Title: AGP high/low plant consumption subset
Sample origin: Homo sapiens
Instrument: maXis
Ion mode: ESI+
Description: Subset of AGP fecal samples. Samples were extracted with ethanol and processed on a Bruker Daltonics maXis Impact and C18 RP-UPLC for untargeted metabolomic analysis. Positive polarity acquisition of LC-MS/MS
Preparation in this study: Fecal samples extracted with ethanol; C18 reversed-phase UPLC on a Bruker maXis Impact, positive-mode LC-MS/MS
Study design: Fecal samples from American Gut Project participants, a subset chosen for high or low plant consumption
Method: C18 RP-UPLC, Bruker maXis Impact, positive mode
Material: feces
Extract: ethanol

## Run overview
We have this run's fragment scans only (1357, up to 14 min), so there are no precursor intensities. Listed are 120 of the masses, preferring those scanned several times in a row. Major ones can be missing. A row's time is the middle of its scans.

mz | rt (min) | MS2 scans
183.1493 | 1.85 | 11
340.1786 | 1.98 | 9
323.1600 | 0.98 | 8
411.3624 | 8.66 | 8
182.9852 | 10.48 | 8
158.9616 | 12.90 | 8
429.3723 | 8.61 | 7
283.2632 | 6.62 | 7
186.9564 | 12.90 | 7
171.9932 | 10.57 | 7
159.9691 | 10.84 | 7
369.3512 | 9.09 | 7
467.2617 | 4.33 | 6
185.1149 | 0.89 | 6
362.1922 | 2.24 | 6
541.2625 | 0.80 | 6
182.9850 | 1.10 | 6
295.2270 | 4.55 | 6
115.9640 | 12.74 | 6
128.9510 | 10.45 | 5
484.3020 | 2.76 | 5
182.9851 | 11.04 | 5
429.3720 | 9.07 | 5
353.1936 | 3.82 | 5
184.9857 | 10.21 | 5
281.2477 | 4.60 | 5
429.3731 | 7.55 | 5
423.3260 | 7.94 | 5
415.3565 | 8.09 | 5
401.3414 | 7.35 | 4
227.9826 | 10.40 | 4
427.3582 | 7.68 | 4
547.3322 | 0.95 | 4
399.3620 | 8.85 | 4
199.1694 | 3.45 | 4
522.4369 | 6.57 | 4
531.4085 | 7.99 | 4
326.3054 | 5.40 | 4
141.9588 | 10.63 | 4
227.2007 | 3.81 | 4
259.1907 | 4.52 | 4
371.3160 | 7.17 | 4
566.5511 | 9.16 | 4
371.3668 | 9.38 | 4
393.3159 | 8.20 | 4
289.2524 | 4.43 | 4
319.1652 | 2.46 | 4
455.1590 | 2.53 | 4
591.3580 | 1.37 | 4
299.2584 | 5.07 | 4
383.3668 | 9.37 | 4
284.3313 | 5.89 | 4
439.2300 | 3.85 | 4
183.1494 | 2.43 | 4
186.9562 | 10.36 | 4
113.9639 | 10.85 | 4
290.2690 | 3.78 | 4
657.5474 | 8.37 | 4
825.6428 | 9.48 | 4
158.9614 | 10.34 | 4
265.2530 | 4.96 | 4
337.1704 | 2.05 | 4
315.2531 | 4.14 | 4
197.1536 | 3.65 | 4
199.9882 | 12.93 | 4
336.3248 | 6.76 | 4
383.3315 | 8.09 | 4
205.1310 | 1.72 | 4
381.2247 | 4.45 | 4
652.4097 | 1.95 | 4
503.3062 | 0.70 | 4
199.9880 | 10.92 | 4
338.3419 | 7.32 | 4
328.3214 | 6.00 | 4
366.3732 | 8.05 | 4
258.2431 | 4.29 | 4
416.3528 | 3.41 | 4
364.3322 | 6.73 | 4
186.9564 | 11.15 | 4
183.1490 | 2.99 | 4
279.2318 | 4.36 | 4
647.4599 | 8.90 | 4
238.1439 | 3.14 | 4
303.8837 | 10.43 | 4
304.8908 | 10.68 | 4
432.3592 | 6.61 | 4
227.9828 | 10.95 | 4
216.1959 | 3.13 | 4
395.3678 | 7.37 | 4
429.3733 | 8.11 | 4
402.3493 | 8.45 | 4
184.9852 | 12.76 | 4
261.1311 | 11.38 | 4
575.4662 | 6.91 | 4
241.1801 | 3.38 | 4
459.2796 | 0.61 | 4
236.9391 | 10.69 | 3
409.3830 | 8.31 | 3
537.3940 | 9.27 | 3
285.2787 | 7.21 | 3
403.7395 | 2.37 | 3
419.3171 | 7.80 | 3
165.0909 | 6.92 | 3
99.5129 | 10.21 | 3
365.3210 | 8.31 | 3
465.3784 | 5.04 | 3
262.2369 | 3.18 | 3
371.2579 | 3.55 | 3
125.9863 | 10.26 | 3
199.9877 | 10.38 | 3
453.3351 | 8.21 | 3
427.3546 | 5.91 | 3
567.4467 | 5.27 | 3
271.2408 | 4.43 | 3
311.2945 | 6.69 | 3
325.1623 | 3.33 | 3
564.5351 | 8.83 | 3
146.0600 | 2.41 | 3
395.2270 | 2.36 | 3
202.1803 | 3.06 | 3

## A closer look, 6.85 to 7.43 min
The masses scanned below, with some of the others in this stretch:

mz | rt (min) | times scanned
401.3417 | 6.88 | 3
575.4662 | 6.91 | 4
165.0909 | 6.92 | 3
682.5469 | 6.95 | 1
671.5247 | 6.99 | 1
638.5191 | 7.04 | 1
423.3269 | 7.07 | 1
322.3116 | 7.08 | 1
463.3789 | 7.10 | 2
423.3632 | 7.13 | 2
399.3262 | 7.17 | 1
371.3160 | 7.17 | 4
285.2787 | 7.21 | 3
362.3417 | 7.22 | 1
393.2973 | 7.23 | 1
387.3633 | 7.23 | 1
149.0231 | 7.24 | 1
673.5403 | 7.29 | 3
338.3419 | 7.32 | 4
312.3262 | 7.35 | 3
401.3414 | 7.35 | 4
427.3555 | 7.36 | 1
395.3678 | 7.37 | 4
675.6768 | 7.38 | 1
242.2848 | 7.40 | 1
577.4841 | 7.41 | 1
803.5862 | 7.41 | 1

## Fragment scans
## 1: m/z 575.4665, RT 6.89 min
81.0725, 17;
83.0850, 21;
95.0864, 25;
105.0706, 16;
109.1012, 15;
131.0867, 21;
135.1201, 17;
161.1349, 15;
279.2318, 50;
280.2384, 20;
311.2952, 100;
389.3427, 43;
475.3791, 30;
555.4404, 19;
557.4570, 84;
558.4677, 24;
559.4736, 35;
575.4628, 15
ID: Ion formula C36H63O5+; adduct and structure open. This scan alone may not settle the call. Estimated probability 0.92.

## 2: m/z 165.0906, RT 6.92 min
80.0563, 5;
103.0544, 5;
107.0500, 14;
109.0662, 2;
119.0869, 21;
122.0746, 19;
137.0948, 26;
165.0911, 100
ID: Fragments: 107.0500 C7H7O+, 103.0544 C8H7+. Likely formula C10H12O2 ([M+H]+, ion C10H13O2+).

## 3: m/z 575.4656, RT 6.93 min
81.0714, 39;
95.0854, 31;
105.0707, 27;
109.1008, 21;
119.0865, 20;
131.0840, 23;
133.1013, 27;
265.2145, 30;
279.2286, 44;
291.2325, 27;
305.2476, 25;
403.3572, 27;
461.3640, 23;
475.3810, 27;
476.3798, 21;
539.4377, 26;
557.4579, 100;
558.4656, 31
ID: Assigned ions: 557.4579 C36H61O4+, 95.0854 C7H11+. Ion formula probably C36H63O5+. Estimated probability 0.80.

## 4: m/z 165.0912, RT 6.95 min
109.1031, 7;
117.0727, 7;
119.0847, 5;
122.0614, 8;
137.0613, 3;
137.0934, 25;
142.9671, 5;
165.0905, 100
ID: Ion formula C10H13O2+; adduct and structure open. This scan alone may not settle the call.

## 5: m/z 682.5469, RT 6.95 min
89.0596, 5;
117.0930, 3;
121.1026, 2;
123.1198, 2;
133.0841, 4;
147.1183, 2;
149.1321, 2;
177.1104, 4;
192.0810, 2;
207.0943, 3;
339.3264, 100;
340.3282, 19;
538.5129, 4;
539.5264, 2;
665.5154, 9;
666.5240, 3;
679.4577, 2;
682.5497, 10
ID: Ion formula probably C36H76NO10+. Another ion of the same compound would help confirm this. Estimated probability 0.70.

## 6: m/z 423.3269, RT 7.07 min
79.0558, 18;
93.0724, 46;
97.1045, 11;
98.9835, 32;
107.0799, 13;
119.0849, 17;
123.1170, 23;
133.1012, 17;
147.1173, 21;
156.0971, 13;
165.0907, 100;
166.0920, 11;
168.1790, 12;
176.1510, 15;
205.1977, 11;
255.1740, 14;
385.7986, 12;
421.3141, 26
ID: Ion formula probably C29H43O2+. This scan alone may not settle the call. Much of the strong signal is not assigned to this ion.

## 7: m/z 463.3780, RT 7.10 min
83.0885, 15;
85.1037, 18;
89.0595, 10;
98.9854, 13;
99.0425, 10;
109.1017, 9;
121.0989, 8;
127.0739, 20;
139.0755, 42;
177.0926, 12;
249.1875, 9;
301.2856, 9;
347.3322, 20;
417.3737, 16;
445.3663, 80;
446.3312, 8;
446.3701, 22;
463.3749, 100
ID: Candidate ion formulas, none certain: C29H51O4+ 0.96. Top candidate: [M+H]+ of C29H50O4. Assuming C29H51O4+: assigned product ions: 445.3663 C29H49O3+, 417.3737 C28H49O2+, 347.3322 C24H43O+, 139.0755 C8H11O2+. Neutral losses: CH2O2 to 417.3737.

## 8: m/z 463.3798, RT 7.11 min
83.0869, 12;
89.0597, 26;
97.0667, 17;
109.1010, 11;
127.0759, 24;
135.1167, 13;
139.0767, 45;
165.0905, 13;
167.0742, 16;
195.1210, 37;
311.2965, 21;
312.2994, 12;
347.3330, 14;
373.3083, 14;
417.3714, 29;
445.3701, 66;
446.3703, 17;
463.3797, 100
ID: Ion formula C29H51O4+; adduct and structure open. This scan alone may not settle the call.

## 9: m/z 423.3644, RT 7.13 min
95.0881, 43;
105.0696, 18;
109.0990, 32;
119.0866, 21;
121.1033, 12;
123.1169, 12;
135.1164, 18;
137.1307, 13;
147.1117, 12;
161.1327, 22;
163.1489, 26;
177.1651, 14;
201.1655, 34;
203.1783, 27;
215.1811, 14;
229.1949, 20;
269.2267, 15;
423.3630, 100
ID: Ion formula probably C30H47O+. This scan alone may not settle the call.

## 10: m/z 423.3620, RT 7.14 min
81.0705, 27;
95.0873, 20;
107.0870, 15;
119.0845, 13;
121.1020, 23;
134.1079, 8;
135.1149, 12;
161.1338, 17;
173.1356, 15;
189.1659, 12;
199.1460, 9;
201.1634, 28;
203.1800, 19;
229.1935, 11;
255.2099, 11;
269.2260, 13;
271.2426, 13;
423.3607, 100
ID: Peaks explained: 201.1634 C15H21+, 81.0705 C6H9+. Ion formula probably C30H47O+.

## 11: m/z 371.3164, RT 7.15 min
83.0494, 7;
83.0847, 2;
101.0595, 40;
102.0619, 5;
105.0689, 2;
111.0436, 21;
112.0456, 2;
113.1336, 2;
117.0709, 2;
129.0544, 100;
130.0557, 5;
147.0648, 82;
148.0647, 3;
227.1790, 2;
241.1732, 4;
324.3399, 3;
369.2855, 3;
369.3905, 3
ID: Peaks explained: 147.0648 C6H11O4+, 129.0544 C6H9O3+. [M+H]+ of C22H42O4, probably Di(2-ethylhexyl) adipate, CCCCC(CC)COC(=O)CCCCC(=O)OCC(CC)CCCC. Estimated probability 0.84. Class: Fatty Acyls.
Candidates for C22H42O4 [M+H]+, with the chance of each: Di(2-ethylhexyl) adipate, CCCCC(CC)COC(=O)CCCCC(=O)OCC(CC)CCCC 0.84; none of these 0.16

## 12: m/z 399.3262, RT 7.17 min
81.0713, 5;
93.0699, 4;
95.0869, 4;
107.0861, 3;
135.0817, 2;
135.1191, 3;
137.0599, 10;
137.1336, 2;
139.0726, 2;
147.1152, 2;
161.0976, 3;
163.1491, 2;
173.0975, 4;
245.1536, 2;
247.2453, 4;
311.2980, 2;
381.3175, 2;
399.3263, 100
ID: Fragments: 137.0599 C8H9O2+, 93.0699 C7H9+. Ion formula probably C27H43O2+.

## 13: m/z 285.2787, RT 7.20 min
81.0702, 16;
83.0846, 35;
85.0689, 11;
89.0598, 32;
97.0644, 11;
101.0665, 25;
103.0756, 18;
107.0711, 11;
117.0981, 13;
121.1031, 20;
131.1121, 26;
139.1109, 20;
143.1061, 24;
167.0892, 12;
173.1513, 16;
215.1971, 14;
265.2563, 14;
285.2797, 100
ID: Peaks explained: 143.1061 C8H15O2+, 139.1109 C9H15O+. Ion formula C18H37O2+; adduct and structure open.

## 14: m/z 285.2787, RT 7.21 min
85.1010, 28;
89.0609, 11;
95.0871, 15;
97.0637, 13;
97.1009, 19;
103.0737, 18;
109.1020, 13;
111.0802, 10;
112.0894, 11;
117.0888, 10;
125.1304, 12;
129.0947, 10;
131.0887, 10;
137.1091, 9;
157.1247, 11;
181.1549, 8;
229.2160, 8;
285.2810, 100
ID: Neutral losses: C4H8 to 229.2160. Fragments with one fitting formula: 97.1009 C7H13+, 85.1010 C6H13+.

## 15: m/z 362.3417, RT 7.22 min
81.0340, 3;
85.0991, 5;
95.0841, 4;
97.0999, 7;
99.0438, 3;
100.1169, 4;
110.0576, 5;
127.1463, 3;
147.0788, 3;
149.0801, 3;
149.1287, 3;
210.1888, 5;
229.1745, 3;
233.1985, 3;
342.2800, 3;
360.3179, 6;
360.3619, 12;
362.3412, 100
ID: Ion formula probably C24H44NO+.

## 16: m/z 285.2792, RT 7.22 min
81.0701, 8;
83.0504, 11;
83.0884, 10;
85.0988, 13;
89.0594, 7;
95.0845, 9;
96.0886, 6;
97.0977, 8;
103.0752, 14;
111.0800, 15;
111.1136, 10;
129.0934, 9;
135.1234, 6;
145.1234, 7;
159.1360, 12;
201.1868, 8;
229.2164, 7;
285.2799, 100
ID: Assigned ions: 229.2164 C14H29O2+, 145.1234 C8H17O2+, 111.0800 C7H11O+, 103.0752 C5H11O2+, 81.0701 C6H9+. Ion formula C18H37O2+; adduct and structure open.

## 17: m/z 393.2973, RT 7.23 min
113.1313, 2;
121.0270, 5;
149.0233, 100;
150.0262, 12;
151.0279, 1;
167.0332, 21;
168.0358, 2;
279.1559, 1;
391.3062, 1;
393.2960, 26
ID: Elutes with scan 11, and the two masses fit one molecule, C22H42O4, as [M+H]+ there and [M+Na]+ here. That would make the ion C22H42NaO4+.

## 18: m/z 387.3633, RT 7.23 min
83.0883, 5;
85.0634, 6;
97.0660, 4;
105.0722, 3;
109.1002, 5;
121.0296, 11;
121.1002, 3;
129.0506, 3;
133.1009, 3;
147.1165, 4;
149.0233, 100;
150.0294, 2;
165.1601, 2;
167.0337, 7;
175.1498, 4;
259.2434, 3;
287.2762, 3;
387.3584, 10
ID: Ion formula probably C27H47O+. This scan alone may not settle the call. Much of the strong signal is not assigned to this ion.

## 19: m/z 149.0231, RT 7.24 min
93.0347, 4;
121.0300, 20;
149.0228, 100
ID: Ion formula C8H5O3+; adduct and structure open. This scan alone may not settle the call.

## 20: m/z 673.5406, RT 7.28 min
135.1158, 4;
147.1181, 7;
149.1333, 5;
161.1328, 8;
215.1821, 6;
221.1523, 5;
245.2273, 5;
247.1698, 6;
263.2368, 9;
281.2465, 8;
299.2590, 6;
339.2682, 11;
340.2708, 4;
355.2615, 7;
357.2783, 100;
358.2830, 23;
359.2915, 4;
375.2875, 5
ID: Assigned product ions: 357.2783 C24H37O2+, 339.2682 C24H35O+, 263.2368 C18H31O+. [M+H]+ of C42H72O6; probably CCCCCCCCC=CCCCCCCCC(=O)OC1CCC2(C)C(C1)CC(O)C1C2CC(O)C2(C)C(C(C)CCC(=O)O)CCC12 or a near isomer. Estimated probability 0.76. Class: Steroids and steroid derivatives.

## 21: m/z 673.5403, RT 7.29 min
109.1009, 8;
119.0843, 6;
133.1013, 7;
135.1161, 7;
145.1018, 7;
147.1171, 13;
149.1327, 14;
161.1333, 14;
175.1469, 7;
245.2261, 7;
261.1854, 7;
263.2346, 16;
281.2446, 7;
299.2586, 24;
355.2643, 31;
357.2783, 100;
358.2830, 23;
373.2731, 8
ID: [M+H]+ of C42H72O6; probably CCCCCCCCC=CCCCCCCCC(=O)OC1CCC2(C)C(C1)CC(O)C1C2CC(O)C2(C)C(C(C)CCC(=O)O)CCC12 or a near isomer. Estimated probability 0.73.

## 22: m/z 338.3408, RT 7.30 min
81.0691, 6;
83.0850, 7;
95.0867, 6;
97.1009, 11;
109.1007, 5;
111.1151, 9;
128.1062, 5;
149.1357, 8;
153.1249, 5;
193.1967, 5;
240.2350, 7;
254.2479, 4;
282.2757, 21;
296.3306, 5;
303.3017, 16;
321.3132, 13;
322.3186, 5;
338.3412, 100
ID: Assigned product ions: 296.3306 C20H42N+, 128.1062 C7H14NO+, 109.1007 C8H13+, 97.1009 C7H13+, 83.0850 C6H11+, 81.0691 C6H9+. Ion formula C22H44NO+; adduct and structure open.

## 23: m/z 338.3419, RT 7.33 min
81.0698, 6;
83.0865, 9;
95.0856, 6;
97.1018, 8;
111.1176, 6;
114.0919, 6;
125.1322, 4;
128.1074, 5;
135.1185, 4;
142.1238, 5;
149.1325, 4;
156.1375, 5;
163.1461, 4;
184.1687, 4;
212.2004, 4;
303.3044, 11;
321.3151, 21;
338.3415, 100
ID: Assigned product ions: 321.3151 C22H41O+, 303.3044 C22H39+. A weak lead: FA 22:1 amide, C22H43NO, [M+H]+. Estimated probability 0.50.

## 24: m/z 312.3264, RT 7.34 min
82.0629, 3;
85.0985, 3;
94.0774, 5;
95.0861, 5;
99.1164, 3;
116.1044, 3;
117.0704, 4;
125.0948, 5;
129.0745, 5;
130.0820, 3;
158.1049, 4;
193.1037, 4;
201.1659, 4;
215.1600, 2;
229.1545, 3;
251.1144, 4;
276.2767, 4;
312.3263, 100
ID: Ion formula probably C20H42NO+. This scan alone may not settle the call.

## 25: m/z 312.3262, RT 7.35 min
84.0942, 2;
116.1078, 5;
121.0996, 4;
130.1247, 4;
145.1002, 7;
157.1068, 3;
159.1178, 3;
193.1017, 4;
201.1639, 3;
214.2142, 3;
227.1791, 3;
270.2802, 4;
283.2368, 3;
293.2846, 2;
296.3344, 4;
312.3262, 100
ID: Ion formula probably C20H42NO+. This scan alone may not settle the call.

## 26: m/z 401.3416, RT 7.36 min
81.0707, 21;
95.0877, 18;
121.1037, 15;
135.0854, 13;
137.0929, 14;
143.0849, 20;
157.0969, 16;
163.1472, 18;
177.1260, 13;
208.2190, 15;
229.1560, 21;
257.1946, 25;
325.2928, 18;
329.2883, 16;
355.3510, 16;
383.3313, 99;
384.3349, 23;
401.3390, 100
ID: Candidate ion formulas, none certain: C27H45O2+ 0.84. Assuming C27H45O2+: fragment formulas: 383.3313 C27H43O+, 143.0849 C11H11+, 81.0707 C6H9+. Neutral losses: H2O to 383.3313.

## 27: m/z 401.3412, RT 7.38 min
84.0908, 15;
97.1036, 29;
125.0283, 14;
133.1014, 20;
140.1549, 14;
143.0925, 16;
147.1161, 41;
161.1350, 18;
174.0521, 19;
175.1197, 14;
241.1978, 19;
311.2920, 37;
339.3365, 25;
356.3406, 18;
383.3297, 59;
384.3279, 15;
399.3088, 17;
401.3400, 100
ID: Fragment formulas: 383.3297 C27H43O+, 147.1161 C11H15+, 133.1014 C10H13+. Ion formula C27H45O2+; adduct and structure open.

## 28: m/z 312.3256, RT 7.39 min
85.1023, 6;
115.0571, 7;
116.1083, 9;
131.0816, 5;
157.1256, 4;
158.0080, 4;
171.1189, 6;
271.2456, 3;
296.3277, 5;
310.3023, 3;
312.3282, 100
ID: Ion formula probably C20H42NO+. This scan alone may not settle the call.

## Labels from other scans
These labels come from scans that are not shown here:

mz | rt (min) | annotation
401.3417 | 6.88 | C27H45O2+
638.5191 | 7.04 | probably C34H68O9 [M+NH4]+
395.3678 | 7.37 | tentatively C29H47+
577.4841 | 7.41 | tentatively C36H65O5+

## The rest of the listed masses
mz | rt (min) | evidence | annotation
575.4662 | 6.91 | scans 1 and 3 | probably C36H63O5+
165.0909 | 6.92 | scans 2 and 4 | probably C10H12O2 [M+H]+
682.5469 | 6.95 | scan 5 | tentatively C36H76NO10+
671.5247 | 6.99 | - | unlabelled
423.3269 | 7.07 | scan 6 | tentatively C29H43O2+ (the spectrum may be mixed)
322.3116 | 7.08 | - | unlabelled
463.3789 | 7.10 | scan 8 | probably C29H51O4+
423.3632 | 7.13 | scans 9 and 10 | tentatively C30H47O+
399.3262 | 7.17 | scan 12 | tentatively C27H43O2+
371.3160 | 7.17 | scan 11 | likely Di(2-ethylhexyl) adipate, C22H42O4 [M+H]+, usually a lab contaminant
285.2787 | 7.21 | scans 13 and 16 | probably C18H37O2+
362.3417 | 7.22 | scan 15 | tentatively C24H44NO+
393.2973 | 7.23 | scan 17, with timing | probably [M+Na]+ of the molecule that gives 371.3160 (likely Di(2-ethylhexyl) adipate), usually a lab contaminant
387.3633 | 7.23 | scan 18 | tentatively C27H47O+ (the spectrum may be mixed)
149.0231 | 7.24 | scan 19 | probably C8H5O3+
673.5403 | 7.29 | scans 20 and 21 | likely CCCCCCCCC=CCCCCCCCC(=O)OC1CCC2(C)C(C1)CC(O)C1C2CC(O)C2(C)C(C(C)CCC(=O)O)CCC12 or an isomer, C42H72O6 [M+H]+
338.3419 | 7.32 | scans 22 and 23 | tentatively FA 22:1 amide, C22H43NO [M+H]+, usually a lab contaminant
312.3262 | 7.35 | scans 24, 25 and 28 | tentatively C20H42NO+
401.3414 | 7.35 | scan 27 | probably C27H45O2+
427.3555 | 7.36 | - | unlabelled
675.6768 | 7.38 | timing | probably [2M+H]+ of the molecule that gives 338.3419 (tentatively FA 22:1 amide), usually a lab contaminant
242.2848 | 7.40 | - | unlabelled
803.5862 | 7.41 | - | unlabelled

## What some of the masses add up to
- At 7.17 min, 2 masses probably come from one molecule, likely Di(2-ethylhexyl) adipate (C22H42O4), usually a lab contaminant: 371.3160 [M+H]+ and 393.2973 [M+Na]+.
- At 7.32 min, 2 masses probably come from one molecule, tentatively FA 22:1 amide (C22H43NO), usually a lab contaminant: 338.3419 [M+H]+ and 675.6768 [2M+H]+.